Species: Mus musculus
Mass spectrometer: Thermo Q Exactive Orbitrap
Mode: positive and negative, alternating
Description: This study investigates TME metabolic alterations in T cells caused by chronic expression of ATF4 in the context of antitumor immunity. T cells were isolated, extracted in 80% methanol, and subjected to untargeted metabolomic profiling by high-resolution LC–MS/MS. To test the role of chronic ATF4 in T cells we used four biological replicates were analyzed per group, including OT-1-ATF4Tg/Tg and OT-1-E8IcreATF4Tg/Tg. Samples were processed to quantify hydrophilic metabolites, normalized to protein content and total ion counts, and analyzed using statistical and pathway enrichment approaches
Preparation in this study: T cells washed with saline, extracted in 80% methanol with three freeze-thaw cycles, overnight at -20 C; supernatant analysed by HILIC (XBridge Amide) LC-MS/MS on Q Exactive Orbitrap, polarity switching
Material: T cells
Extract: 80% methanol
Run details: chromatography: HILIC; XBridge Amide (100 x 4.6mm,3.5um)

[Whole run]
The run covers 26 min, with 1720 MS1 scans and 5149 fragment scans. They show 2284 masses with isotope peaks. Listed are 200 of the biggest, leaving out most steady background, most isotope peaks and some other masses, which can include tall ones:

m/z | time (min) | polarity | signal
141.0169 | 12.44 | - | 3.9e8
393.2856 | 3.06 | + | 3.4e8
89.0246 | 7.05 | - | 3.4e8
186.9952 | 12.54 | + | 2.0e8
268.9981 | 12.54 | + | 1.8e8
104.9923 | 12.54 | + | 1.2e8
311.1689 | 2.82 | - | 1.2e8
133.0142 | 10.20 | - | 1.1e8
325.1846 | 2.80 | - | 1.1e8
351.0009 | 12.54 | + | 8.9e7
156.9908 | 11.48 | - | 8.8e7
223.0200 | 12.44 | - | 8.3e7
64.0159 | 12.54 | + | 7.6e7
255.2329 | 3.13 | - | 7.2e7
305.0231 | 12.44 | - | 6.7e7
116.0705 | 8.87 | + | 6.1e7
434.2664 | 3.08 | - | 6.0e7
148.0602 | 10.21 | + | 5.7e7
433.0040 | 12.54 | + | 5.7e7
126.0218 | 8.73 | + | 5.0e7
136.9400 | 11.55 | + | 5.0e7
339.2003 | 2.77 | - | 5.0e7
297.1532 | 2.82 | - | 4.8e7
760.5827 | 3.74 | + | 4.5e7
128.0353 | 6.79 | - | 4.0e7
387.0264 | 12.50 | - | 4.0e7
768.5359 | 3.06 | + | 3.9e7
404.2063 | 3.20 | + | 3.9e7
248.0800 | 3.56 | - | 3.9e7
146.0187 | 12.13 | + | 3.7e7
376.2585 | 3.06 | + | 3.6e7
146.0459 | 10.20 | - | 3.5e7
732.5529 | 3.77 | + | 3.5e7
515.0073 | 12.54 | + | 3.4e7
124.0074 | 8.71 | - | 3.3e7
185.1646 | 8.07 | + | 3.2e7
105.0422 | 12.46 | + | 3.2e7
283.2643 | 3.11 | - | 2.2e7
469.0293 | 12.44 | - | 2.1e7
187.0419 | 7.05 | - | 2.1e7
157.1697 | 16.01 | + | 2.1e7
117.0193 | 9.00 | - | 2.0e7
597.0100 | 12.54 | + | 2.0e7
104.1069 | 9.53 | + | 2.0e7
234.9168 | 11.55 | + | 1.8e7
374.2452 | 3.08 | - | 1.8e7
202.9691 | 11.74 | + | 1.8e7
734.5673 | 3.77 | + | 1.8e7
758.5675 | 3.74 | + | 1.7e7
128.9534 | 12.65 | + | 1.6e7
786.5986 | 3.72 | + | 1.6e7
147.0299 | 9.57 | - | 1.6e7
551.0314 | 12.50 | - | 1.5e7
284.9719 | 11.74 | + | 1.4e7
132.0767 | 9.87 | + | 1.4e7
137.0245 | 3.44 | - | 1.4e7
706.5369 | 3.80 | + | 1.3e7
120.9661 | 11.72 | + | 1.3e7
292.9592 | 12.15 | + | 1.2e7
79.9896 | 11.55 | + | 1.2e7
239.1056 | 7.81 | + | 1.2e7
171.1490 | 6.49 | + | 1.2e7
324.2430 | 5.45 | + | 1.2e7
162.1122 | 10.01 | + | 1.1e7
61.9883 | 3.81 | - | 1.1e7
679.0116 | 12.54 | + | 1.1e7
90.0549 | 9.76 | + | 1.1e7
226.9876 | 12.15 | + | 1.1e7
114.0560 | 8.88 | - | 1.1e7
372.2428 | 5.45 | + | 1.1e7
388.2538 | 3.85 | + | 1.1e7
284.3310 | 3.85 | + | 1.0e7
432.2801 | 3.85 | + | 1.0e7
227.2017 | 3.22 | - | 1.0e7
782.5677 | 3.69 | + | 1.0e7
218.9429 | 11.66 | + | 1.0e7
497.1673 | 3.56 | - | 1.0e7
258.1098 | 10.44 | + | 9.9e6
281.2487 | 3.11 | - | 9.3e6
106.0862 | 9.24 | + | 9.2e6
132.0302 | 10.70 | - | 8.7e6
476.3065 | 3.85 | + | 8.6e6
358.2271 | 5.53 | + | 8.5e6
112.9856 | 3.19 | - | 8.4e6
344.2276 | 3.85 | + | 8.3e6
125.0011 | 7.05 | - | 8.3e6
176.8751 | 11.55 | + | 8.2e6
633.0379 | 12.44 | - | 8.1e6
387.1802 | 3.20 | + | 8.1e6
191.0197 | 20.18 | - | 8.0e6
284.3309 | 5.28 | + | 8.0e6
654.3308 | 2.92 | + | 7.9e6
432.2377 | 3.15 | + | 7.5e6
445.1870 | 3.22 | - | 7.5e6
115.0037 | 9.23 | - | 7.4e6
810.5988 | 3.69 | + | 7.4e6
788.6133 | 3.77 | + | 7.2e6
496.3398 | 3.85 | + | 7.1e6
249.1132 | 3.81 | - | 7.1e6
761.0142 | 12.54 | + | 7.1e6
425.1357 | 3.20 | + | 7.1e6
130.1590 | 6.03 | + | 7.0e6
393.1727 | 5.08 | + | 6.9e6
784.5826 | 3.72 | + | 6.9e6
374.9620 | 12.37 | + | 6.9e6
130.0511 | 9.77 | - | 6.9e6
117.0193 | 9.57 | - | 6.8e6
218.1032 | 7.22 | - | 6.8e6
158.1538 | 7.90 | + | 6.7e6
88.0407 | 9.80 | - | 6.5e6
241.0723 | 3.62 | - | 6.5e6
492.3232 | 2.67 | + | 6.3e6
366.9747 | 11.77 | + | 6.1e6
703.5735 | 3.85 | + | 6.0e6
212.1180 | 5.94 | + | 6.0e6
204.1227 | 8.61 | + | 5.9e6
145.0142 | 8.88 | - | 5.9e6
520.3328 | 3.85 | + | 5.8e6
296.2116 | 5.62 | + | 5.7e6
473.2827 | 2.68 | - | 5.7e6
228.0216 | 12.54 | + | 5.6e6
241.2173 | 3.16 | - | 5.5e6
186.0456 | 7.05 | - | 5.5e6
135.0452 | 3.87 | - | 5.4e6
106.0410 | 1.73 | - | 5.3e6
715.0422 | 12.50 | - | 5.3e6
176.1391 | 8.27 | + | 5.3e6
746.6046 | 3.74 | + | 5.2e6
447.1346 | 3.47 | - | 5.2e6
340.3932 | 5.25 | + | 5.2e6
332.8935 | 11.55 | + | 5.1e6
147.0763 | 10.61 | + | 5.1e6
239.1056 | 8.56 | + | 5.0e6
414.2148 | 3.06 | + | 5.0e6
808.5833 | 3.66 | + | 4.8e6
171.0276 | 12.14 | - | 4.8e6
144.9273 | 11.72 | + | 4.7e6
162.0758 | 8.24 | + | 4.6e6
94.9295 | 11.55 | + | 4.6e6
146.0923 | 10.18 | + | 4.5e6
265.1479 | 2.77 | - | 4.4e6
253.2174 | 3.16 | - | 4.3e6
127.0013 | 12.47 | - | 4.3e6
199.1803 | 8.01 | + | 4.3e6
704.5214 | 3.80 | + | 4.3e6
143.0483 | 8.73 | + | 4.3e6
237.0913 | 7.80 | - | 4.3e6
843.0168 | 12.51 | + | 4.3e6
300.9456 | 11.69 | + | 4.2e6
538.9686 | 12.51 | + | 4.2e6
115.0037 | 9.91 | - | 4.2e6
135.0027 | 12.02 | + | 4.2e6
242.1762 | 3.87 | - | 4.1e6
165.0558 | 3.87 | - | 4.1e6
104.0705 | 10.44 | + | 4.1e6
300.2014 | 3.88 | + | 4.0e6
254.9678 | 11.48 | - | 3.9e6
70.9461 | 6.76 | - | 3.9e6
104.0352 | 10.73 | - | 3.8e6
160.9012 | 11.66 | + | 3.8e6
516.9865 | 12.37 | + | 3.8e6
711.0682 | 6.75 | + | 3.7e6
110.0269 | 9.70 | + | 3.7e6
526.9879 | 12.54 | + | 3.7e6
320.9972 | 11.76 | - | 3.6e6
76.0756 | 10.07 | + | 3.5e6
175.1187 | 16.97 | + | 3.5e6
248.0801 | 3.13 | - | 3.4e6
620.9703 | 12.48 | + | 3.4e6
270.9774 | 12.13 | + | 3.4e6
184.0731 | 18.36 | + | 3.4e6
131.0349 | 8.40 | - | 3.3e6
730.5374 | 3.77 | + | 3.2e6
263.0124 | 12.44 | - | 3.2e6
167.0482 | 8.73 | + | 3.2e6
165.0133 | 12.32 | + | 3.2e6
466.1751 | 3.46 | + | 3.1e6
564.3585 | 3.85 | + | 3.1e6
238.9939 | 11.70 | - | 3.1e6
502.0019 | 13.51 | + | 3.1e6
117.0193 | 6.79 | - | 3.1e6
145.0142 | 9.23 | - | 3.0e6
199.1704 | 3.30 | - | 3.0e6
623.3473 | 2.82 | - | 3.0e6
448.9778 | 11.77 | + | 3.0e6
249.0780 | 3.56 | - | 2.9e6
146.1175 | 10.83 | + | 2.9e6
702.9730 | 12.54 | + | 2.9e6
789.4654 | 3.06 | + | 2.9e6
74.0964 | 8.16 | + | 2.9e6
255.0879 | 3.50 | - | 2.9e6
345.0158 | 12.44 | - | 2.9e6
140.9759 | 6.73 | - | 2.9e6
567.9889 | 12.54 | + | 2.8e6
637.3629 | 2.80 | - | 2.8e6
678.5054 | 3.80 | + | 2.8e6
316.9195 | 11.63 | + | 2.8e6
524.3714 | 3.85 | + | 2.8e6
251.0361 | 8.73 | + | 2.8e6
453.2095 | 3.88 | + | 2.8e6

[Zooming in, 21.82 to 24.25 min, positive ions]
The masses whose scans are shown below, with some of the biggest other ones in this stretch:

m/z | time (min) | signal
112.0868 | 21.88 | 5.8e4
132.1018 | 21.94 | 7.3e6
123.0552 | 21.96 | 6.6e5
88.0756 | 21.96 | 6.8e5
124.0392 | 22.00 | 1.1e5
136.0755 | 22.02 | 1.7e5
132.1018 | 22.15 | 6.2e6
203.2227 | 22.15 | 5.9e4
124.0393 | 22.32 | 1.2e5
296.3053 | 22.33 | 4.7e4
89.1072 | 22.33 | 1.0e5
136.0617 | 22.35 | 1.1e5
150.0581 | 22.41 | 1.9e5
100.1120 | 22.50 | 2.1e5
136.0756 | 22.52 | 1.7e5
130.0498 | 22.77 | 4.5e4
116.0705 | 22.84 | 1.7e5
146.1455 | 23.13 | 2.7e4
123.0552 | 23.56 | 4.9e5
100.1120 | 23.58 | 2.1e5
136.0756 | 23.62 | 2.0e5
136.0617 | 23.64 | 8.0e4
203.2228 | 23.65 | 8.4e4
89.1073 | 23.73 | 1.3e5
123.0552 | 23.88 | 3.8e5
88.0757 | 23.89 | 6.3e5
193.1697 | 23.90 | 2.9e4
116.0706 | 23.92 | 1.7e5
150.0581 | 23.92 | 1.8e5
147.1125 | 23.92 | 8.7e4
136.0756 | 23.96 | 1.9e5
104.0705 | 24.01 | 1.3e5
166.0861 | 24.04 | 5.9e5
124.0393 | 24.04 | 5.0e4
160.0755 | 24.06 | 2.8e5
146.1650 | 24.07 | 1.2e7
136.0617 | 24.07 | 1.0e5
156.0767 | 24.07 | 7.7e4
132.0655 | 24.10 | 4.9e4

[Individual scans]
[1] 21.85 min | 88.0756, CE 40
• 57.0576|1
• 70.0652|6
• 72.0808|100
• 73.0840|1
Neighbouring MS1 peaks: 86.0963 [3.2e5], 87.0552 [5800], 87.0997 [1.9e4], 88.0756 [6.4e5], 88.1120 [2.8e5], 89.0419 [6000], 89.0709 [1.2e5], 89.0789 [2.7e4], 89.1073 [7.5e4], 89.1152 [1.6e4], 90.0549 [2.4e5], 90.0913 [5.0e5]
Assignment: Ion formula C4H10NO+; adduct and structure open. Possibly formed in the source.

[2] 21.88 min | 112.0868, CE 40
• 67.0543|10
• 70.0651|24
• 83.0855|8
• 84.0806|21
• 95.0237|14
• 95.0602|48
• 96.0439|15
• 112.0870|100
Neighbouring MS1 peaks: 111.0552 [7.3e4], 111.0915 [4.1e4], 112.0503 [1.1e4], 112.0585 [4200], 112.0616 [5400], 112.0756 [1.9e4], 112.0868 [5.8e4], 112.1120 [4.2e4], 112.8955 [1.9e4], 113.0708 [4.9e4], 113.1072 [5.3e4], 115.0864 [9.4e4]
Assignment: C5H10N3+; most likely C5H9N3 as [M+H]+. No structure assigned. The spectrum may be mixed.
Peak assignments: m/z 70.0651 C4H8N+ loss of CH2N2; m/z 95.0602 C5H7N2+ loss of NH3; m/z 112.0870 C5H10N3+ (precursor)
Structure candidates for C5H9N3 [M+H]+, most likely first: Histamine, NCCc1c[nH]cn1: 0.28; 2,5-dihydropyrrole-1-carboximidamide, N=C(N)N1CC=CC1: 0.13; something else: 0.59

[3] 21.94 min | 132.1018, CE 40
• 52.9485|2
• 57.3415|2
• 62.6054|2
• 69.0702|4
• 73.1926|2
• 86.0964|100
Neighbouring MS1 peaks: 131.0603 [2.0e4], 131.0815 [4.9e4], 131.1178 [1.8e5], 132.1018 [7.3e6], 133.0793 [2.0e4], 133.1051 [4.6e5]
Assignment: C6H14NO2+; most likely C6H13NO2 as [M+H]+. No structure assigned. Class: Carboxylic acids and derivatives.
Peak assignments: m/z 69.0702 C5H9+ loss of CH5NO2; m/z 86.0964 C5H12N+ loss of CH2O2
Structure candidates for C6H13NO2 [M+H]+, most likely first: Leucine, CC(C)CC(N)C(=O)O: 0.36; Isoleucine, CCC(C)C(N)C(=O)O: 0.10; Norleucine, CCCCC(N)C(=O)O: 0.03; something else: 0.51

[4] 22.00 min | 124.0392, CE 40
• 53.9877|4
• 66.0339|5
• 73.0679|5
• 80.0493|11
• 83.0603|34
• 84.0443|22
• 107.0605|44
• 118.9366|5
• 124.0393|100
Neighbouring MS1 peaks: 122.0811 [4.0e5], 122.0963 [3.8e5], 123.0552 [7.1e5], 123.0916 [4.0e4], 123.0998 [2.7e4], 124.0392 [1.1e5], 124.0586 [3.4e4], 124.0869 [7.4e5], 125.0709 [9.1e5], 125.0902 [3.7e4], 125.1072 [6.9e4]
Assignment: Tentative composition C6H6NO2+. The spectrum may be mixed.

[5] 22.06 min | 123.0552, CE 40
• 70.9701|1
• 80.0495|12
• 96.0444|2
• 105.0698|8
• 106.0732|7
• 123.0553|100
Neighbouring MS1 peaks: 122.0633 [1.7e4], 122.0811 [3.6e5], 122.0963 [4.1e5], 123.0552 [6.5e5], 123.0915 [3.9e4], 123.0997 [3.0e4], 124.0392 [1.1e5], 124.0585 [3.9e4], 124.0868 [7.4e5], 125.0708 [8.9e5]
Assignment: C6H7N2O+; most likely C6H6N2O as [M+H]+. No structure assigned.

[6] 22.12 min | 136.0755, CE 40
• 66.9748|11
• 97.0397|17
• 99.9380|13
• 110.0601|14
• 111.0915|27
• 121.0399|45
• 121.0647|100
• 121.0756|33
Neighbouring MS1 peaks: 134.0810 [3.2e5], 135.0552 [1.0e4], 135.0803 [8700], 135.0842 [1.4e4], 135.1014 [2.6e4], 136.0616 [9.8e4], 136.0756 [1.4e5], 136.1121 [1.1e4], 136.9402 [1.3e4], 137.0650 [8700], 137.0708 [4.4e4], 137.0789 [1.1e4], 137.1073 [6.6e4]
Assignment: Tentative composition C8H10NO+. Some main peaks are unassigned, so the spectrum may be mixed.

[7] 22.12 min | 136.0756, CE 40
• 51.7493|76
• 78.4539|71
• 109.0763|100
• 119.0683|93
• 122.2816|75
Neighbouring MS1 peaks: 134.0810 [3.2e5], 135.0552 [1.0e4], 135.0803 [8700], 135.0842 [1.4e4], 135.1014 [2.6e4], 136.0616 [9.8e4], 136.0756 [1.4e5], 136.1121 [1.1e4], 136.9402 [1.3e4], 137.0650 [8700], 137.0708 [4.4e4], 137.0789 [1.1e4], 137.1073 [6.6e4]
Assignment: Tentative composition C8H10NO+. A better scan would help confirm this. Some main peaks are unassigned, so the spectrum may be mixed.

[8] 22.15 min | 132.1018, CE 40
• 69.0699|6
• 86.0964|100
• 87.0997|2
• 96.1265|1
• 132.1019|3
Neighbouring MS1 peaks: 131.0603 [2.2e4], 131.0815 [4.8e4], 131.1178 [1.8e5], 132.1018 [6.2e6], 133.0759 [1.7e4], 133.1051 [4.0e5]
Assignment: C6H14NO2+; most likely C6H13NO2 as [M+H]+. No structure assigned.
Peak assignments: m/z 69.0699 C5H9+ loss of CH5NO2; m/z 86.0964 C5H12N+ loss of CH2O2; m/z 132.1019 C6H14NO2+ (precursor)
Structure candidates for C6H13NO2 [M+H]+, most likely first: Leucine, CC(C)CC(N)C(=O)O: 0.31; Norleucine, CCCCC(N)C(=O)O: 0.09; something else: 0.60

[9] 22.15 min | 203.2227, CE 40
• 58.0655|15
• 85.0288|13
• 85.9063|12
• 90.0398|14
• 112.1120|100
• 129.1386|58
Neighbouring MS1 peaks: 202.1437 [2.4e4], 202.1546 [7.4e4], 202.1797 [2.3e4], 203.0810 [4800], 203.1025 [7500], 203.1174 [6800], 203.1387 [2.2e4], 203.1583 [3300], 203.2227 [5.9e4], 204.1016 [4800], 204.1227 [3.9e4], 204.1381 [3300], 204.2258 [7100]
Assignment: Tentative composition C10H27N4+. This spectrum alone may not be enough to confirm it. Some main peaks are unassigned, so the spectrum may be mixed.

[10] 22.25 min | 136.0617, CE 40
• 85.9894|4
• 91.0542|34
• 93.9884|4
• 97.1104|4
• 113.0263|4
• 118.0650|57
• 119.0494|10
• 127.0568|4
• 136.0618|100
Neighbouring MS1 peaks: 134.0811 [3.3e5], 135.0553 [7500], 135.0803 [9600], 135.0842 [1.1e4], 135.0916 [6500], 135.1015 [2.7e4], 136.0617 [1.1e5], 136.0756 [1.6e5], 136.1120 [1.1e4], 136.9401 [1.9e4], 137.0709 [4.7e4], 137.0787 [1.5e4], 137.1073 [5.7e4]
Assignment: Tentative composition C5H6N5+. The spectrum may be mixed.

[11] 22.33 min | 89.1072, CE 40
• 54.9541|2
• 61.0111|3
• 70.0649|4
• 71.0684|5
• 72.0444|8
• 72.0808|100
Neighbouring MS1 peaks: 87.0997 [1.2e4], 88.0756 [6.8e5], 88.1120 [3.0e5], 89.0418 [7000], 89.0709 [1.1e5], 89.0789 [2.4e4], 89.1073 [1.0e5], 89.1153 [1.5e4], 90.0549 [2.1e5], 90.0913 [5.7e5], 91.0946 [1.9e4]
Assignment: C4H13N2+; most likely C4H12N2 as [M+H]+. No structure assigned. Class: Organonitrogen compounds. A better scan would help confirm this. The spectrum may be mixed.
Peak assignments: m/z 72.0808 C4H10N+ loss of NH3
Structure candidates for C4H12N2 [M+H]+, most likely first: Putrescine, NCCCCN: 0.32; 1,1-Dimethylethylenediamine, CN(C)CCN: 0.08; something else: 0.60

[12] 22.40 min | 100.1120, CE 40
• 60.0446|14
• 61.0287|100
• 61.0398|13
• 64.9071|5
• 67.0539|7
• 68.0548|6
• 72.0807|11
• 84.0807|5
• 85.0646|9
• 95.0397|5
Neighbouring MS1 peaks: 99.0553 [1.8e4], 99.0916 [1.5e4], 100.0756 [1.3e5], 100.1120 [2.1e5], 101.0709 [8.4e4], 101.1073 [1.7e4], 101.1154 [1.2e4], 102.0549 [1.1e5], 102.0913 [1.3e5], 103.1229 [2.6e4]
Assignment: Tentative composition C6H14N+. Some main peaks are unassigned, so the spectrum may be mixed.

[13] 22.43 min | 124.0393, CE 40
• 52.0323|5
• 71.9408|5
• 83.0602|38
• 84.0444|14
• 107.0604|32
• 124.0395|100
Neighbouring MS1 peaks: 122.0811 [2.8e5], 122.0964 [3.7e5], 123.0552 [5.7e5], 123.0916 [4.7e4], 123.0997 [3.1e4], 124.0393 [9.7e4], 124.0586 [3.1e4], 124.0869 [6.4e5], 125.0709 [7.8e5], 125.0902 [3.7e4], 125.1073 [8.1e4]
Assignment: Tentative composition C6H6NO2+. The spectrum may be mixed.

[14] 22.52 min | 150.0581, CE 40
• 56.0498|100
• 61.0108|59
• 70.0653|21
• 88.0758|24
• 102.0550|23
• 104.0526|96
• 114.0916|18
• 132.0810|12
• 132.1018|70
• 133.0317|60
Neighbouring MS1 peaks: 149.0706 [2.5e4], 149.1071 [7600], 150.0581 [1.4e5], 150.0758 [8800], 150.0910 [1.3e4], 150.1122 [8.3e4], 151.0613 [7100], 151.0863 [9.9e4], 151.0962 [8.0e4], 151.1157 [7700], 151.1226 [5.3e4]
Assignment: Likely Methionine, CSCCC(N)C(=O)O (C5H11NO2S, [M+H]+).
Peak assignments: m/z 56.0498 C3H6N+ loss of C2H6O2S; m/z 61.0108 C2H5S+ loss of C3H7NO2; m/z 70.0653 C4H8N+ loss of CH4O2S; m/z 88.0758 C4H10NO+ loss of CH2OS; m/z 102.0550 C4H8NO2+ loss of CH4S; m/z 104.0526 C4H10NS+ loss of CH2O2; m/z 133.0317 C5H9O2S+ loss of NH3
Structure candidates for C5H11NO2S [M+H]+, most likely first: Methionine, CSCCC(N)C(=O)O: 0.82; something else: 0.18

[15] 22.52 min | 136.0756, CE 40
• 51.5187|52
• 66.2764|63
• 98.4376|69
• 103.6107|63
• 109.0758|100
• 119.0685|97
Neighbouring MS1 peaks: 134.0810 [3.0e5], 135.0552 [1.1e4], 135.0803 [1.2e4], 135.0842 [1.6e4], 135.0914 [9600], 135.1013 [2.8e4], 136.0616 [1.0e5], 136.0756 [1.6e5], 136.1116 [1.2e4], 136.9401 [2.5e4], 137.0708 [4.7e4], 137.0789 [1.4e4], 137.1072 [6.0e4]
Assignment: Tentative composition C8H10NO+. A better scan would help confirm this. Some main peaks are unassigned, so the spectrum may be mixed.

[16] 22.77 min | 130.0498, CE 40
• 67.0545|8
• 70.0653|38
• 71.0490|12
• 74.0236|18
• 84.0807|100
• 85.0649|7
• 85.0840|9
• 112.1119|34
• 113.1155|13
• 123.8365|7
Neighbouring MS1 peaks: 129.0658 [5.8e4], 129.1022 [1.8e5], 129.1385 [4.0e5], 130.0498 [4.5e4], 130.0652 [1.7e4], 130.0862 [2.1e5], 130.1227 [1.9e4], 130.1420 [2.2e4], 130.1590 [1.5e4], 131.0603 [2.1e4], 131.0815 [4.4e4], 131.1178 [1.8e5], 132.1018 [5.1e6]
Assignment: Tentative composition C5H8NO3+. The spectrum may be mixed.

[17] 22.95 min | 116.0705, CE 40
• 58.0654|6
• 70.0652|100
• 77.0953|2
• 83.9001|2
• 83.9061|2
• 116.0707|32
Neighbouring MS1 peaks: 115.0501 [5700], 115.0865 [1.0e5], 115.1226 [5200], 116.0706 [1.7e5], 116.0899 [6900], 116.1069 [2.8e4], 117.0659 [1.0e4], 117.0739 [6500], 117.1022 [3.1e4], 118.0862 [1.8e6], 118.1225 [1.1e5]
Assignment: C5H10NO2+; most likely C5H9NO2 as [M+H]+. No structure assigned. Class: Carboxylic acids and derivatives.
Peak assignments: m/z 58.0654 C3H8N+ loss of C2H2O2; m/z 70.0652 C4H8N+ loss of CH2O2; m/z 116.0707 C5H10NO2+ (precursor)
Structure candidates for C5H9NO2 [M+H]+, most likely first: Proline, O=C(O)C1CCCN1: 0.36; Allylglycine, C=CCC(N)C(=O)O: 0.04; something else: 0.60

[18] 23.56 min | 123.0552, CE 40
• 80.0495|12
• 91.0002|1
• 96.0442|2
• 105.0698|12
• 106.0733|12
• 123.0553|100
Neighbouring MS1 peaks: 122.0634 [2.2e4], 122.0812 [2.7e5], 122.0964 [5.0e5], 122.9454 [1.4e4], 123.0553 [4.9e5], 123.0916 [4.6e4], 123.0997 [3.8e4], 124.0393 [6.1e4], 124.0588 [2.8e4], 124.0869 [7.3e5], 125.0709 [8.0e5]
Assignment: Tentative composition C6H7N2O+.

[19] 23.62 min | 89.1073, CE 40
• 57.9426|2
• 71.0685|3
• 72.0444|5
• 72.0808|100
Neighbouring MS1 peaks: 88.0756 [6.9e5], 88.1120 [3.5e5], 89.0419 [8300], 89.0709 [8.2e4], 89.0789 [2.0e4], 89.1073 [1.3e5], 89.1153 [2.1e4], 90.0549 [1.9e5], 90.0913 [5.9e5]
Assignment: Tentatively Putrescine, NCCCCN (C4H12N2, [M+H]+). Class: Organonitrogen compounds. The spectrum may be mixed.
Peak assignments: m/z 72.0808 C4H10N+ loss of NH3
Structure candidates for C4H12N2 [M+H]+, most likely first: Putrescine, NCCCCN: 0.67; something else: 0.33

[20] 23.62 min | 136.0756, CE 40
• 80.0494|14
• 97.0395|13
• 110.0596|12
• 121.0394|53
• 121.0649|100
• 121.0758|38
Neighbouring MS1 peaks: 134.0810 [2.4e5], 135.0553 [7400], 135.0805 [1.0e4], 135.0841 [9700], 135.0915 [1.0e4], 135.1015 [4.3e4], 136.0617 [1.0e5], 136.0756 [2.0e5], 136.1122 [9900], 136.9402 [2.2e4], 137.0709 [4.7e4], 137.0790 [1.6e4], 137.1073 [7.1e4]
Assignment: Tentative composition C8H10NO+.

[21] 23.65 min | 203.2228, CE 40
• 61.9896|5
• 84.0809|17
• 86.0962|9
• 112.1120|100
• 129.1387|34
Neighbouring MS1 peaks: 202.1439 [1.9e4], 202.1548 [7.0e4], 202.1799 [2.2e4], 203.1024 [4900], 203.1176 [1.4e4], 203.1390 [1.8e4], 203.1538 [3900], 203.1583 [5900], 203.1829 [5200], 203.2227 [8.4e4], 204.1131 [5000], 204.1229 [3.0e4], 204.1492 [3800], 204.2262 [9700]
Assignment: Likely Spermine, NCCCNCCCCNCCCN (C10H26N4, [M+H]+). Some main peaks are unassigned, so the spectrum may be mixed.

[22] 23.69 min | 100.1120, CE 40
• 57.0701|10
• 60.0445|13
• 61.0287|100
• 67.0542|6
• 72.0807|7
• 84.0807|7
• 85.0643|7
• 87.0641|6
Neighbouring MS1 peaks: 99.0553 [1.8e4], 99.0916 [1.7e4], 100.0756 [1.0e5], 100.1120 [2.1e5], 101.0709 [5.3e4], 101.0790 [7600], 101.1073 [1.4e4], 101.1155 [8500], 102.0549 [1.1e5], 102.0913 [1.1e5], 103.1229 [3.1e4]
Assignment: Tentative composition C6H14N+. Some main peaks are unassigned, so the spectrum may be mixed.

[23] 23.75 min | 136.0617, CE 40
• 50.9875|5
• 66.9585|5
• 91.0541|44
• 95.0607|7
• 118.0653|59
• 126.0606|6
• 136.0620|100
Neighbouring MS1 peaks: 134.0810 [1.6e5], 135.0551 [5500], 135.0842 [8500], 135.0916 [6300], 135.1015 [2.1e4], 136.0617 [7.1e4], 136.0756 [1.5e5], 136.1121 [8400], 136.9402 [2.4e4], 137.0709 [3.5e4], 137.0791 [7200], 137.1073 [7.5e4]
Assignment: Tentative composition C5H6N5+. A better scan would help confirm this. The spectrum may be mixed.

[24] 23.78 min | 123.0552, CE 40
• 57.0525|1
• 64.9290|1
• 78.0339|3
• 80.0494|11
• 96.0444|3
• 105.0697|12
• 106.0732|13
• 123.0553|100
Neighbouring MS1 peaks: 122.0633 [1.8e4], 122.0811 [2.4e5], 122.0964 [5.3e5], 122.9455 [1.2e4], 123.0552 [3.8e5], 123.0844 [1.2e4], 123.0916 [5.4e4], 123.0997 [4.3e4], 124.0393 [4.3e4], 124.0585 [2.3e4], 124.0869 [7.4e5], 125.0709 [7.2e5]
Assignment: Ion formula C6H7N2O+; adduct and structure open.

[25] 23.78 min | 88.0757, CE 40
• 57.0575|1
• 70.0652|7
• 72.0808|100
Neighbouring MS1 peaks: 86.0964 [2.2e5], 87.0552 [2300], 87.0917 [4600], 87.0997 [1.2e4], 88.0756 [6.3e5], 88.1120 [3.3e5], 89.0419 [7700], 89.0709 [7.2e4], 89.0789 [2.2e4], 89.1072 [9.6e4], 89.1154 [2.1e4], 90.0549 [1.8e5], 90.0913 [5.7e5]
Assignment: Ion formula C4H10NO+; adduct and structure open. Possibly formed in the source.

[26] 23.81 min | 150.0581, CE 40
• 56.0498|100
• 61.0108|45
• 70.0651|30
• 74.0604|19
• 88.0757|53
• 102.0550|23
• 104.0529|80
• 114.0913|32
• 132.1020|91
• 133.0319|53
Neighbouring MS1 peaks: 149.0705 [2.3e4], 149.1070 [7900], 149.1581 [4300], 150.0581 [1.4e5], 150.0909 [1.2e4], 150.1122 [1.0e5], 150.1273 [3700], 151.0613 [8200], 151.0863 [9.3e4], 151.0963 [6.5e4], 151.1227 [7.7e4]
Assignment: Likely Methionine, CSCCC(N)C(=O)O (C5H11NO2S, [M+H]+).
Peak assignments: m/z 56.0498 C3H6N+ loss of C2H6O2S; m/z 61.0108 C2H5S+ loss of C3H7NO2; m/z 70.0651 C4H8N+ loss of CH4O2S; m/z 74.0604 C3H8NO+ loss of C2H4OS; m/z 88.0757 C4H10NO+ loss of CH2OS; m/z 102.0550 C4H8NO2+ loss of CH4S; m/z 104.0529 C4H10NS+ loss of CH2O2; m/z 133.0319 C5H9O2S+ loss of NH3
Structure candidates for C5H11NO2S [M+H]+, most likely first: Methionine, CSCCC(N)C(=O)O: 0.81; something else: 0.19

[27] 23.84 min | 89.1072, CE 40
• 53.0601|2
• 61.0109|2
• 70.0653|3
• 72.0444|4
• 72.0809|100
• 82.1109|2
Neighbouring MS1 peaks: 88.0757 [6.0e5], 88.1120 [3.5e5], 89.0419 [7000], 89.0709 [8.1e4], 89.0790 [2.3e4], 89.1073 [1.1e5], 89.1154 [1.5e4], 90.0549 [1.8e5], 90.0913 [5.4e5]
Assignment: C4H13N2+; most likely C4H12N2 as [M+H]+. No structure assigned. The spectrum may be mixed.
Peak assignments: m/z 72.0809 C4H10N+ loss of NH3
Structure candidates for C4H12N2 [M+H]+, most likely first: Putrescine, NCCCCN: 0.18; 1,1-Dimethylethylenediamine, CN(C)CCN: 0.09; something else: 0.73

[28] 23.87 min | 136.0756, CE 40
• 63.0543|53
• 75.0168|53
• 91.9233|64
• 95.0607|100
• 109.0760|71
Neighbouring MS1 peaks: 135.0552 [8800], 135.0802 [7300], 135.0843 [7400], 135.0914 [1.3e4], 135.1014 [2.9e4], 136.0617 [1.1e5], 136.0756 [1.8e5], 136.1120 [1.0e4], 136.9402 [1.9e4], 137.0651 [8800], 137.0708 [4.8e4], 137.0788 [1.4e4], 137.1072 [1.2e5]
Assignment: Tentative composition C8H10NO+. Some main peaks are unassigned, so the spectrum may be mixed.

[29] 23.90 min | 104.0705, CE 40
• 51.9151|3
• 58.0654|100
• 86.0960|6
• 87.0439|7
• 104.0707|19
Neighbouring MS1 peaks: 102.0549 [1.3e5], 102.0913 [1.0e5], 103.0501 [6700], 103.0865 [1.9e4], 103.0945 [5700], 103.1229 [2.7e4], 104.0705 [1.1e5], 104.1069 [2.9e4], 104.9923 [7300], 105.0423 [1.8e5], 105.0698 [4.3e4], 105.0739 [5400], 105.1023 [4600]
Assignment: C4H10NO2+; most likely C4H9NO2 as [M+H]+. No structure assigned. Class: Carboxylic acids and derivatives.
Peak assignments: m/z 58.0654 C3H8N+ loss of CH2O2; m/z 87.0439 C4H7O2+ loss of NH3; m/z 104.0707 C4H10NO2+ (precursor)

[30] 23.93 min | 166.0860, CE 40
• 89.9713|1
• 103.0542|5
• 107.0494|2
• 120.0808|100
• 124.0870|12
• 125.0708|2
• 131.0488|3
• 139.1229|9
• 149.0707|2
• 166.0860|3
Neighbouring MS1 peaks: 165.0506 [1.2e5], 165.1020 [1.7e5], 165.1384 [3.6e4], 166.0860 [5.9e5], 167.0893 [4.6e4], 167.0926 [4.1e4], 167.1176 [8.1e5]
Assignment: Phenylalanine, NC(Cc1ccccc1)C(=O)O; C9H11NO2, [M+H]+. No standard was run.
Peak assignments: m/z 103.0542 C8H7+ loss of CH5NO2; m/z 120.0808 C8H10N+ phenylalanine immonium; m/z 166.0860 C9H12NO2+ (precursor)
Structure candidates for C9H11NO2 [M+H]+, most likely first: Phenylalanine, NC(Cc1ccccc1)C(=O)O: 0.93; something else: 0.07

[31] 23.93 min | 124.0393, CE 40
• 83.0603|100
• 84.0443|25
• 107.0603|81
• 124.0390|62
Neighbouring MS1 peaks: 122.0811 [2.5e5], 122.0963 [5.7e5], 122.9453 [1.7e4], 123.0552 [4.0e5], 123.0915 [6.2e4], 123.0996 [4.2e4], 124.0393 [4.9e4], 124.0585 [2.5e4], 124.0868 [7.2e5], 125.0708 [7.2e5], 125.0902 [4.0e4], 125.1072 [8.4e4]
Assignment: Tentative composition C6H6NO2+. The spectrum may be mixed.

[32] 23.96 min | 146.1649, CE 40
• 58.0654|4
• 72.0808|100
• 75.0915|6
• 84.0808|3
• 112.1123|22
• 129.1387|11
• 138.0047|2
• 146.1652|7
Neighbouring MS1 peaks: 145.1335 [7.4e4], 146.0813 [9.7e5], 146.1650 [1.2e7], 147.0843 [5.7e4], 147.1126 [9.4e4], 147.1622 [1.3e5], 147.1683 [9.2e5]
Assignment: Level 2: spermidine | C7H19N3 | [M+H]+ | NCCCNCCCCN.
Peak assignments: m/z 58.0654 C3H8N+ loss of C4H12N2; m/z 72.0808 C4H10N+ (*CCCCN); m/z 75.0915 C3H11N2+ loss of C4H9N; m/z 129.1387 C7H17N2+ loss of NH3; m/z 146.1652 C7H20N3+ (precursor)

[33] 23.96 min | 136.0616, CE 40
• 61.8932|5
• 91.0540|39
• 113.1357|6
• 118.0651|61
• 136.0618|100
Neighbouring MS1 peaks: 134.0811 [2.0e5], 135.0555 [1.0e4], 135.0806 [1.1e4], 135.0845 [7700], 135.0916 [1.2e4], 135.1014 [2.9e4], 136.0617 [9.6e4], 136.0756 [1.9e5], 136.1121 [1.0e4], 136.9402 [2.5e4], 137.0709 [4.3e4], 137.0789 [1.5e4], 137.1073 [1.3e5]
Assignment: Tentative composition C5H6N5+. The spectrum may be mixed.

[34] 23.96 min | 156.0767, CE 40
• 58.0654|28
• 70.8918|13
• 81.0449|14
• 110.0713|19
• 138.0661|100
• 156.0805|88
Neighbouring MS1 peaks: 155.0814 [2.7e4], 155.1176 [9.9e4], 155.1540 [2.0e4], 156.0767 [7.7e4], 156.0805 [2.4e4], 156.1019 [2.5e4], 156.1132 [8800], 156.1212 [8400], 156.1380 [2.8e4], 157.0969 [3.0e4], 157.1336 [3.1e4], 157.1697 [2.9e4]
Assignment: Losses from the precursor: H2O to 138.0661. Ranked ion formulas (unconfirmed): C6H10N3O2+ 0.95. The first would be C6H9N3O2 as [M+H]+. Assuming C6H10N3O2+: assigned ions: 138.0661 C6H8N3O+, 110.0713 C5H8N3+, 81.0449 C4H5N2+, 58.0654 C3H8N+. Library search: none. The spectrum may be mixed.

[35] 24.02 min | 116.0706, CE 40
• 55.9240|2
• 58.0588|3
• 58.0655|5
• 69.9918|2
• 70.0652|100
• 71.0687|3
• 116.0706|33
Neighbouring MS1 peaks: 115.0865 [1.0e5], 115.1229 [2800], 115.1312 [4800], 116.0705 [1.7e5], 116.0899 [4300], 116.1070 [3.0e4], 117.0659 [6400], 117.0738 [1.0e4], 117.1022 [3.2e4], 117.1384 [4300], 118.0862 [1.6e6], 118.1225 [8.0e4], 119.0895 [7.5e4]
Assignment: Proline, O=C(O)C1CCCN1; C5H9NO2, [M+H]+. No standard was run. Class: Carboxylic acids and derivatives.
Peak assignments: m/z 58.0655 C3H8N+ loss of C2H2O2; m/z 70.0652 C4H8N+ pyrrolinium (proline/pyrrolidine immonium); m/z 116.0706 C5H10NO2+ (precursor)
Structure candidates for C5H9NO2 [M+H]+, most likely first: Proline, O=C(O)C1CCCN1: 0.91; something else: 0.09

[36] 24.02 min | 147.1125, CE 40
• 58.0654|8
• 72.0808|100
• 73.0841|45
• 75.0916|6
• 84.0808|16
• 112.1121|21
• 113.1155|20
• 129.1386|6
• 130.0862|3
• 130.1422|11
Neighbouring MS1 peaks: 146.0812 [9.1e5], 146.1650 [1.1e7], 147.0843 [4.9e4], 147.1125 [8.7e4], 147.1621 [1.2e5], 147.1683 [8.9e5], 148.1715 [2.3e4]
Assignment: Ion formula C6H15N2O2+; adduct and structure open.
Peak assignments: m/z 58.0654 C3H8N+ loss of C3H7NO2; m/z 72.0808 C4H10N+ loss of C2H5NO2; m/z 75.0916 C3H11N2+ loss of C3H4O2; m/z 84.0808 C5H10N+ loss of CH5NO2

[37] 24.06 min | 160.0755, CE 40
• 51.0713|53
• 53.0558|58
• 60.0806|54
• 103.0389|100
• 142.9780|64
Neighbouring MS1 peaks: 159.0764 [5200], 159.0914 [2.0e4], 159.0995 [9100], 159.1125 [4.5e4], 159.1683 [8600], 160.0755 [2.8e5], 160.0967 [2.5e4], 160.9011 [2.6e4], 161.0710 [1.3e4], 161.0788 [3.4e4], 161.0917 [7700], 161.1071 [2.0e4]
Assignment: Tentative composition C10H10NO+. Some main peaks are unassigned, so the spectrum may be mixed.

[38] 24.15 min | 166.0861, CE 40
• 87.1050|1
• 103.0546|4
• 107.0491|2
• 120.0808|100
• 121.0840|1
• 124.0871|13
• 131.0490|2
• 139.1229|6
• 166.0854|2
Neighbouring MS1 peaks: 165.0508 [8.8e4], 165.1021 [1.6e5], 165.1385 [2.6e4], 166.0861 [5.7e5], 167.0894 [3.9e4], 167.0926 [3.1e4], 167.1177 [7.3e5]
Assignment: Phenylalanine, NC(Cc1ccccc1)C(=O)O; C9H11NO2, [M+H]+. No standard was run.
Peak assignments: m/z 120.0808 C8H10N+ phenylalanine immonium; m/z 166.0854 C9H12NO2+ (precursor)
Structure candidates for C9H11NO2 [M+H]+, most likely first: Phenylalanine, NC(Cc1ccccc1)C(=O)O: 0.93; something else: 0.07

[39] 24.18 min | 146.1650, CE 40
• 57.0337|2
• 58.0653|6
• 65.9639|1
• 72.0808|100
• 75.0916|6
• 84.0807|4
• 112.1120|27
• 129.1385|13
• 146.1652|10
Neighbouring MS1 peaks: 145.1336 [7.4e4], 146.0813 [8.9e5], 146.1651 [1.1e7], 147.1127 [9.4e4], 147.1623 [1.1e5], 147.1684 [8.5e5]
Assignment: [M+H]+, C7H19N3, NCCCCNCCCN, spermidine [level 2].
Peak assignments: m/z 58.0653 C3H8N+ loss of C4H12N2; m/z 72.0808 C4H10N+ (*CCCCN); m/z 75.0916 C3H11N2+ loss of C4H9N; m/z 129.1385 C7H17N2+ loss of NH3; m/z 146.1652 C7H20N3+ (precursor)

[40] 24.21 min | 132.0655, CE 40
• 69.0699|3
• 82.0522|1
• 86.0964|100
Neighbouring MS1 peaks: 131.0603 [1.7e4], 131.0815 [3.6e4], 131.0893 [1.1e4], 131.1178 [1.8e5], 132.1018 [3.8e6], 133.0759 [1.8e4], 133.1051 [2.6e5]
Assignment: Tentative composition C5H10NO3+. Some main peaks are unassigned, so the spectrum may be mixed. The spectrum may be mixed.

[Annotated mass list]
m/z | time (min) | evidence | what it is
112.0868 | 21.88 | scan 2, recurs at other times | probably C5H9N3 [M+H]+ (the spectrum may be mixed) (perhaps background, or a peak's tail)
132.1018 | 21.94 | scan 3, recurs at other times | probably C6H13NO2 [M+H]+ (perhaps background, or a peak's tail)
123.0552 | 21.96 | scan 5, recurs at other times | probably C6H6N2O [M+H]+ (perhaps background, or a peak's tail)
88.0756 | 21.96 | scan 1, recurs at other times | probably C4H10NO+ (perhaps background, or a peak's tail)
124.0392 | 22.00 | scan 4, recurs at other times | tentatively C6H6NO2+ (the spectrum may be mixed) (perhaps background, or a peak's tail)
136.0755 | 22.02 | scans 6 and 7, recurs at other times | tentatively C8H10NO+ (the spectrum may be mixed) (perhaps background, or a peak's tail)
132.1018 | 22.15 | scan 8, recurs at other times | probably C6H13NO2 [M+H]+ (perhaps background, or a peak's tail)
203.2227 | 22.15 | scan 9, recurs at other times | tentatively C10H27N4+ (the spectrum may be mixed) (perhaps background, or a peak's tail)
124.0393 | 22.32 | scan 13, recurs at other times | tentatively C6H6NO2+ (the spectrum may be mixed) (perhaps background, or a peak's tail)
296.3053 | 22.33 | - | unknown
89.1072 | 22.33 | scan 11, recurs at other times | probably C4H12N2 [M+H]+ (the spectrum may be mixed) (perhaps background, or a peak's tail)
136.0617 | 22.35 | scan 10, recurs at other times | tentatively C5H6N5+ (the spectrum may be mixed) (perhaps background, or a peak's tail)
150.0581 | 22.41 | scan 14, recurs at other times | likely Methionine, C5H11NO2S [M+H]+ (perhaps background, or a peak's tail)
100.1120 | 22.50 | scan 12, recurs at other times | tentatively C6H14N+ (the spectrum may be mixed) (perhaps background, or a peak's tail)
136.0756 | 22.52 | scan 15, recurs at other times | tentatively C8H10NO+ (the spectrum may be mixed) (perhaps background, or a peak's tail)
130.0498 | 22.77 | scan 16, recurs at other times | tentatively C5H8NO3+ (the spectrum may be mixed) (perhaps background, or a peak's tail)
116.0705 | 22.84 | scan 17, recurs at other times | probably C5H9NO2 [M+H]+ (perhaps background, or a peak's tail)
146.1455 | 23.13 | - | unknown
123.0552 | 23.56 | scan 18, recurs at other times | tentatively C6H7N2O+ (perhaps background, or a peak's tail)
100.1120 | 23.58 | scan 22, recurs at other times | tentatively C6H14N+ (the spectrum may be mixed) (perhaps background, or a peak's tail)
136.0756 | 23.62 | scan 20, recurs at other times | tentatively C8H10NO+ (perhaps background, or a peak's tail)
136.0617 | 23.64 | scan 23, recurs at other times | tentatively C5H6N5+ (the spectrum may be mixed) (perhaps background, or a peak's tail)
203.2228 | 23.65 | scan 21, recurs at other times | likely Spermine, C10H26N4 [M+H]+ (the spectrum may be mixed) (perhaps background, or a peak's tail)
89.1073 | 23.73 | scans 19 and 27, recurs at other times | tentatively Putrescine, C4H12N2 [M+H]+ (the spectrum may be mixed) (perhaps background, or a peak's tail)
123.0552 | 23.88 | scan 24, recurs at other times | probably C6H7N2O+ (perhaps background, or a peak's tail)
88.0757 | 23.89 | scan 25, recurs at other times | probably C4H10NO+ (perhaps background, or a peak's tail)
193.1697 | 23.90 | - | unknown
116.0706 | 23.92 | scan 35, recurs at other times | Proline, C5H9NO2 [M+H]+ (perhaps background, or a peak's tail)
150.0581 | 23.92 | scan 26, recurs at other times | likely Methionine, C5H11NO2S [M+H]+ (perhaps background, or a peak's tail)
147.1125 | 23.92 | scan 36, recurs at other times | C6H15N2O2+ (perhaps background, or a peak's tail)
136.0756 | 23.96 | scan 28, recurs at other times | tentatively C8H10NO+ (the spectrum may be mixed) (perhaps background, or a peak's tail)
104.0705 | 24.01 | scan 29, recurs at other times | probably C4H9NO2 [M+H]+ (perhaps background, or a peak's tail)
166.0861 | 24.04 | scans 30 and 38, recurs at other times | Phenylalanine, C9H11NO2 [M+H]+ (perhaps background, or a peak's tail)
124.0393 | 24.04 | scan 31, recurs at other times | tentatively C6H6NO2+ (the spectrum may be mixed) (perhaps background, or a peak's tail)
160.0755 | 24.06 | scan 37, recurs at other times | tentatively C10H10NO+ (the spectrum may be mixed) (perhaps background, or a peak's tail)
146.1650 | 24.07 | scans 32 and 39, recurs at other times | putatively spermidine, C7H19N3 [M+H]+ (perhaps background, or a peak's tail)
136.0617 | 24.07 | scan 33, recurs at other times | tentatively C5H6N5+ (the spectrum may be mixed) (perhaps background, or a peak's tail)
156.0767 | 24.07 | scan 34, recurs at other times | unknown (perhaps background, or a peak's tail)
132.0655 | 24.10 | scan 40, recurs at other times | tentatively C5H10NO3+ (the spectrum may be mixed) (perhaps background, or a peak's tail)